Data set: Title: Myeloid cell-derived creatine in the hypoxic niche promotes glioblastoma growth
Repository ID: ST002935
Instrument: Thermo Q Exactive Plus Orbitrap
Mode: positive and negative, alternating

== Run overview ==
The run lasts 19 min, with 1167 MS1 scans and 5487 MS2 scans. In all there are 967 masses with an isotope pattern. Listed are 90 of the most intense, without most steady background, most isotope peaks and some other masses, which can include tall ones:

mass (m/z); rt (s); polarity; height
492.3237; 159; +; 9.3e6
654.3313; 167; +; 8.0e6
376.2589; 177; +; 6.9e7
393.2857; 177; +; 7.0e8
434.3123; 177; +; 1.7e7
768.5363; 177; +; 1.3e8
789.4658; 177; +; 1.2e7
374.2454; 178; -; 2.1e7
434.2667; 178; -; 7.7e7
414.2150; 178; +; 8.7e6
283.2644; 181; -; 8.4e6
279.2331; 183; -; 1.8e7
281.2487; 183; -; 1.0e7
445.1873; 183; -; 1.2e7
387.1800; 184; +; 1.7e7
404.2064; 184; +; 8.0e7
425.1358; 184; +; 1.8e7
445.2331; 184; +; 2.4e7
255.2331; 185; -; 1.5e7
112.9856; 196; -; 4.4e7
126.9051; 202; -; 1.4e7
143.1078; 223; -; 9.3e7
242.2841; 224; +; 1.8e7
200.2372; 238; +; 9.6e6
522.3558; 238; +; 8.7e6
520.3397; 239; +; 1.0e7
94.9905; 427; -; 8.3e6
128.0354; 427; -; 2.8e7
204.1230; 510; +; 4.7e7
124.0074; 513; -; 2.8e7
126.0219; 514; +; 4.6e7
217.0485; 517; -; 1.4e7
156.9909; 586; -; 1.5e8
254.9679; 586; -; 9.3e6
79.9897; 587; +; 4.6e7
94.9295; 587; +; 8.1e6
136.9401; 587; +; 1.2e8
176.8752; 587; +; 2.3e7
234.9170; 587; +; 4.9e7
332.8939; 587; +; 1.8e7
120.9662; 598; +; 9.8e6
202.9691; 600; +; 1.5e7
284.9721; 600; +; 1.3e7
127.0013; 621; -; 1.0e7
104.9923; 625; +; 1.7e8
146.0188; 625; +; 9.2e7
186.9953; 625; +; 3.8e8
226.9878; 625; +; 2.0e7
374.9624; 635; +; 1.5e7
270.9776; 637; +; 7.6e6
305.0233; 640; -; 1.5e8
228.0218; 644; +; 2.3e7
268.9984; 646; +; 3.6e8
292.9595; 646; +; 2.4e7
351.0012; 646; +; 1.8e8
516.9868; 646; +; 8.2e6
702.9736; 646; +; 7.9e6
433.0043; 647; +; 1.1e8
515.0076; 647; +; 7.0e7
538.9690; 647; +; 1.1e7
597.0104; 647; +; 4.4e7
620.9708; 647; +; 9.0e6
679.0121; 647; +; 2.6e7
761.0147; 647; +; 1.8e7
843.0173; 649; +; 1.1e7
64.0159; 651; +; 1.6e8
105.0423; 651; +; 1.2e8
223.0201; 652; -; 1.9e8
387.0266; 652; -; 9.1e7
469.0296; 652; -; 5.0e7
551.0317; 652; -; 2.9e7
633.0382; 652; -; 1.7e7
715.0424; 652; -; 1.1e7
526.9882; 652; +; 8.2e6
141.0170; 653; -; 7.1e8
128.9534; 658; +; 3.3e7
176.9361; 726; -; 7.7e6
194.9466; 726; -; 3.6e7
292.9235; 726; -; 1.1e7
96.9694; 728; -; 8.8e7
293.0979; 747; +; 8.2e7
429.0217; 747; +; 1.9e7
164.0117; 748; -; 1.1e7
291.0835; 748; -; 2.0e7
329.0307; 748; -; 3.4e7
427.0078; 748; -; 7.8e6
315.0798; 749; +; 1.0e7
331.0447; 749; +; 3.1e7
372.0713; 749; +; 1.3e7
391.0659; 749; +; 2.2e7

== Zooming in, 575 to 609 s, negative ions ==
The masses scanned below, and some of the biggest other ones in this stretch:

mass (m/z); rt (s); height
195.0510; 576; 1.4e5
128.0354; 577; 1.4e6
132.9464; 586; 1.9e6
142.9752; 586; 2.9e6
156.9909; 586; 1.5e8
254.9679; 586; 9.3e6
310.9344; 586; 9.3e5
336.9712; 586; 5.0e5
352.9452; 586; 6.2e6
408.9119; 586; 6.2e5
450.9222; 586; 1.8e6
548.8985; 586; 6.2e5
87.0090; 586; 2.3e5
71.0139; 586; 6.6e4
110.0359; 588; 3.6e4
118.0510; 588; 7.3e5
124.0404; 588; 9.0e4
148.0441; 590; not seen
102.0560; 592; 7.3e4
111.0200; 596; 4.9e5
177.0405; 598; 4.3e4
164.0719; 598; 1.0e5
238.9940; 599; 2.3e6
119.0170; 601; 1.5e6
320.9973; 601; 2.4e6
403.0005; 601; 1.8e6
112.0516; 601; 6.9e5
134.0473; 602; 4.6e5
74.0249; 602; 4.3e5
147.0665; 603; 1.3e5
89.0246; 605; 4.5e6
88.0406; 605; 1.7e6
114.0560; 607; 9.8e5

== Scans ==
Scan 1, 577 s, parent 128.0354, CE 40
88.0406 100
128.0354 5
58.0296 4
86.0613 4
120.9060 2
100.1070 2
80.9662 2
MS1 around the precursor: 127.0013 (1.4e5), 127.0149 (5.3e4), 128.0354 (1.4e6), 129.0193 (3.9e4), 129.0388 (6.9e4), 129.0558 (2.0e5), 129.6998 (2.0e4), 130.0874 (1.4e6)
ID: Tentative composition C5H6NO3-. Confidence 0.51.

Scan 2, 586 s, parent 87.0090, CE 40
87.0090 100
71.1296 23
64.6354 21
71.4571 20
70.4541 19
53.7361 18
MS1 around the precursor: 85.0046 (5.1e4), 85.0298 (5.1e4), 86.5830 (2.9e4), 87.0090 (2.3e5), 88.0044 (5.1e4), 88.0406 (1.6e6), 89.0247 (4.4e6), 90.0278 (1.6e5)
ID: Composition C3H3O3-; not identified further. This scan alone may not settle the call. Some main peaks are unassigned, so the spectrum may be mixed.

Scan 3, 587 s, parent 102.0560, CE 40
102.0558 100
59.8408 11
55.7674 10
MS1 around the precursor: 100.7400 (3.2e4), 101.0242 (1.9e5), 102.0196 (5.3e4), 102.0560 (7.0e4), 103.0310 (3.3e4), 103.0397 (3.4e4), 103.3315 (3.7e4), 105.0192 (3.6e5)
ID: Composition C4H8NO2-; not identified further. This scan alone may not settle the call.

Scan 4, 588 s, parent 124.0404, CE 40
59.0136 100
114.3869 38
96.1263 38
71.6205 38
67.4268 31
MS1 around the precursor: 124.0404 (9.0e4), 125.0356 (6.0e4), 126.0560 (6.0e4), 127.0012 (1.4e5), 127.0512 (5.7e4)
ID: Composition C6H6NO2-; not identified further. This scan alone may not settle the call. Some main peaks are unassigned, so the spectrum may be mixed.

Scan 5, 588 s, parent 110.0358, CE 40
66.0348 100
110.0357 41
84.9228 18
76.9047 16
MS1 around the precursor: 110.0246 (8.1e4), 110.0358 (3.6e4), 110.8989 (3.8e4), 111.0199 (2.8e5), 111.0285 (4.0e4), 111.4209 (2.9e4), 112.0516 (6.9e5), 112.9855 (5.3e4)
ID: C4H4N3O-; most likely C4H5N3O as [M-H]-. No structure assigned. The spectrum may be mixed.

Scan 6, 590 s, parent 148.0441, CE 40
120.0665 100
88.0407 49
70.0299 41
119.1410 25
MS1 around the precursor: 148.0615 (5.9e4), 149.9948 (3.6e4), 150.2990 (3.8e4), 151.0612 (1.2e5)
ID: Composition C5H10NO2S-; not identified further. Some main peaks are unassigned, so the spectrum may be mixed.

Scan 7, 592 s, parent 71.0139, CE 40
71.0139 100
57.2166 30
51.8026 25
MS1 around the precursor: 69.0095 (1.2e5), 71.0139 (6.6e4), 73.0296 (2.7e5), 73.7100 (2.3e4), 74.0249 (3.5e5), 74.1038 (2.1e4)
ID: Composition C3H3O2-; not identified further. May be an in-source fragment.

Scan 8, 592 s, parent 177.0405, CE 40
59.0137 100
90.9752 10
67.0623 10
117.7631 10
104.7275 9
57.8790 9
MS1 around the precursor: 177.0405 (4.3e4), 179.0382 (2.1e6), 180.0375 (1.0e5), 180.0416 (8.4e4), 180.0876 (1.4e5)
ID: Composition C6H9O6-; not identified further. Confidence 0.99.
Fragment ions: 59.0137 C2H3O2-

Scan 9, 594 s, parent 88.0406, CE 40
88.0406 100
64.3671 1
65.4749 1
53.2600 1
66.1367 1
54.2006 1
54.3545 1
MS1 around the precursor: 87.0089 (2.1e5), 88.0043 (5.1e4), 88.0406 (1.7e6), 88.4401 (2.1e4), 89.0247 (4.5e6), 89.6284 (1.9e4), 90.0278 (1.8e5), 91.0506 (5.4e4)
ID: Composition C3H6NO2-; not identified further. May be an in-source fragment.

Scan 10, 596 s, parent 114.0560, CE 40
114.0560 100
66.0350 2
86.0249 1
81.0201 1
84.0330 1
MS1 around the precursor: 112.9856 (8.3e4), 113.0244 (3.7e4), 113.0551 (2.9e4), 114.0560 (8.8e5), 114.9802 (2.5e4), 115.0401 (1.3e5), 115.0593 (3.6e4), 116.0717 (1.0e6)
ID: C5H8NO2-; most likely C5H9NO2 as [M-H]-. No structure assigned. Confidence 0.89.
Fragment ions: 114.0560 C5H8NO2- (precursor) | 86.0249 C3H4NO2- (C2H4 lost) | 66.0350 C4H4N- (CH4O2 lost)
Structure candidates for C5H9NO2 [M-H]-, most likely first: Pleurocybellaziridin, CC1(C)NC1C(=O)O, p=6% | N-Allylglycine, C=CCNCC(=O)O, p=4% | something else, p=90%

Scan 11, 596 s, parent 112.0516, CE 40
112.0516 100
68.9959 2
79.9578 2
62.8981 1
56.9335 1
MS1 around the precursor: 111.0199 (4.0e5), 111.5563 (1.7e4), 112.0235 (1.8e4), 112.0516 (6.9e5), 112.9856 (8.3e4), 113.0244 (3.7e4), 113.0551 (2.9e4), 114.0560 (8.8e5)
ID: Tentative composition C4H6N3O-.

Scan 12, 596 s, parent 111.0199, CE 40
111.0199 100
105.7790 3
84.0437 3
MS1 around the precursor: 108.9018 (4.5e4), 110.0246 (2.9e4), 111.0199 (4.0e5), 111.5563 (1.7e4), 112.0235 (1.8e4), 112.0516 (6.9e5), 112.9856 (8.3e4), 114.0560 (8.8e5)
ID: Tentative composition C4H3N2O2-. This scan alone may not settle the call.

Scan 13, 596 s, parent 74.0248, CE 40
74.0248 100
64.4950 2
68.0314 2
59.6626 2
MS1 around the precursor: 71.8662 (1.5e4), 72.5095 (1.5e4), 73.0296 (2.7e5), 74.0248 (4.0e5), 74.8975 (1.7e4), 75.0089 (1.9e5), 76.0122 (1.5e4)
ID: Tentative composition C2H4NO2-. May be an in-source fragment.

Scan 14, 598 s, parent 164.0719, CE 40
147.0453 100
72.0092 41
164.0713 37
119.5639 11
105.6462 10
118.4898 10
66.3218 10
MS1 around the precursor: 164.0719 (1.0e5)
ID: Tentatively Phenylalanine, NC(Cc1ccccc1)C(=O)O (C9H11NO2, [M-H]-). Confidence 0.66. Class: Carboxylic acids and derivatives.
Fragment ions: 164.0713 C9H10NO2- (precursor) | 147.0453 C9H7O2- (NH3 lost) | 72.0092 C2H2NO2- (C7H8 lost)
Structure candidates for C9H11NO2 [M-H]-, most likely first: Phenylalanine, NC(Cc1ccccc1)C(=O)O, p=66% | something else, p=34%

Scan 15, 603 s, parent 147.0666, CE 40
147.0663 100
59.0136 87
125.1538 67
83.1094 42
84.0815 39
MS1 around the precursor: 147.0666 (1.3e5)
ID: Tentative composition C6H11O4-.

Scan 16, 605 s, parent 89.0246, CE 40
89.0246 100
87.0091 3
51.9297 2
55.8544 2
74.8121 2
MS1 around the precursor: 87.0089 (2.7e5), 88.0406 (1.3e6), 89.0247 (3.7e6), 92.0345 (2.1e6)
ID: Tentative composition C3H5O3-. This scan alone may not settle the call.

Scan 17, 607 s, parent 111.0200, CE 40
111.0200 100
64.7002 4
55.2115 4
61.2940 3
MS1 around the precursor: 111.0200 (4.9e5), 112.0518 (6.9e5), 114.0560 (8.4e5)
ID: Composition C4H3N2O2-; not identified further. This scan alone may not settle the call.

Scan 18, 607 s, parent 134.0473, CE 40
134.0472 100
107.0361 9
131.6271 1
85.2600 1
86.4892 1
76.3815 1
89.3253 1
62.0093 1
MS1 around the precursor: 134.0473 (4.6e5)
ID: Composition C5H4N5-; not identified further. This scan alone may not settle the call. Confidence 0.98.
Fragment ions: 134.0472 C5H4N5- (precursor) | 107.0361 C4H3N4- (HCN lost)

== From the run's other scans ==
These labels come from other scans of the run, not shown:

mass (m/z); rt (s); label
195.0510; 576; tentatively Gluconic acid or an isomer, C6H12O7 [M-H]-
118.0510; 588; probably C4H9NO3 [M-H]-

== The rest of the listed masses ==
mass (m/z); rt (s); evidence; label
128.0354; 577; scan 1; tentatively C5H6NO3-
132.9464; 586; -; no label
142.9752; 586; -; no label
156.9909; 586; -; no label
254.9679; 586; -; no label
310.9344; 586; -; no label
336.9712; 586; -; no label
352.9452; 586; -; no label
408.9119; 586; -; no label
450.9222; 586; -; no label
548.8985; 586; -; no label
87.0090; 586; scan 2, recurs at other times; probably C3H3O3- (the spectrum may be mixed) (perhaps background, or a peak's tail)
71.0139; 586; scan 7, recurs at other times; probably C3H3O2- (perhaps background, or a peak's tail)
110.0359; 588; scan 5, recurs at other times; probably C4H5N3O [M-H]- (the spectrum may be mixed) (perhaps background, or a peak's tail)
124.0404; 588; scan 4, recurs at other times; probably C6H6NO2- (the spectrum may be mixed) (perhaps background, or a peak's tail)
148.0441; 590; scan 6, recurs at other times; probably C5H10NO2S- (the spectrum may be mixed) (not in the survey scan, so doubtful) (perhaps background, or a peak's tail)
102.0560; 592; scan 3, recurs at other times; probably C4H8NO2- (perhaps background, or a peak's tail)
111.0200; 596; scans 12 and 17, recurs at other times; tentatively C4H3N2O2- (perhaps background, or a peak's tail)
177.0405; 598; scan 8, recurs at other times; C6H9O6- (perhaps background, or a peak's tail)
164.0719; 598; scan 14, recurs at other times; tentatively Phenylalanine, C9H11NO2 [M-H]- (perhaps background, or a peak's tail)
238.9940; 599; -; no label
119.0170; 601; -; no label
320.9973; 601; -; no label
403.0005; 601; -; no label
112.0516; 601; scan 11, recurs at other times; tentatively C4H6N3O- (perhaps background, or a peak's tail)
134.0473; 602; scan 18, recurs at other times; probably C5H4N5- (perhaps background, or a peak's tail)
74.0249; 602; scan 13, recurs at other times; tentatively C2H4NO2- (perhaps background, or a peak's tail)
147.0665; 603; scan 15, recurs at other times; tentatively C6H11O4- (perhaps background, or a peak's tail)
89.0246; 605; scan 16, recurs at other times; tentatively C3H5O3- (perhaps background, or a peak's tail)
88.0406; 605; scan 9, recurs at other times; probably C3H6NO2- (perhaps background, or a peak's tail)
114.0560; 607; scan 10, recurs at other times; probably C5H9NO2 [M-H]- (perhaps background, or a peak's tail)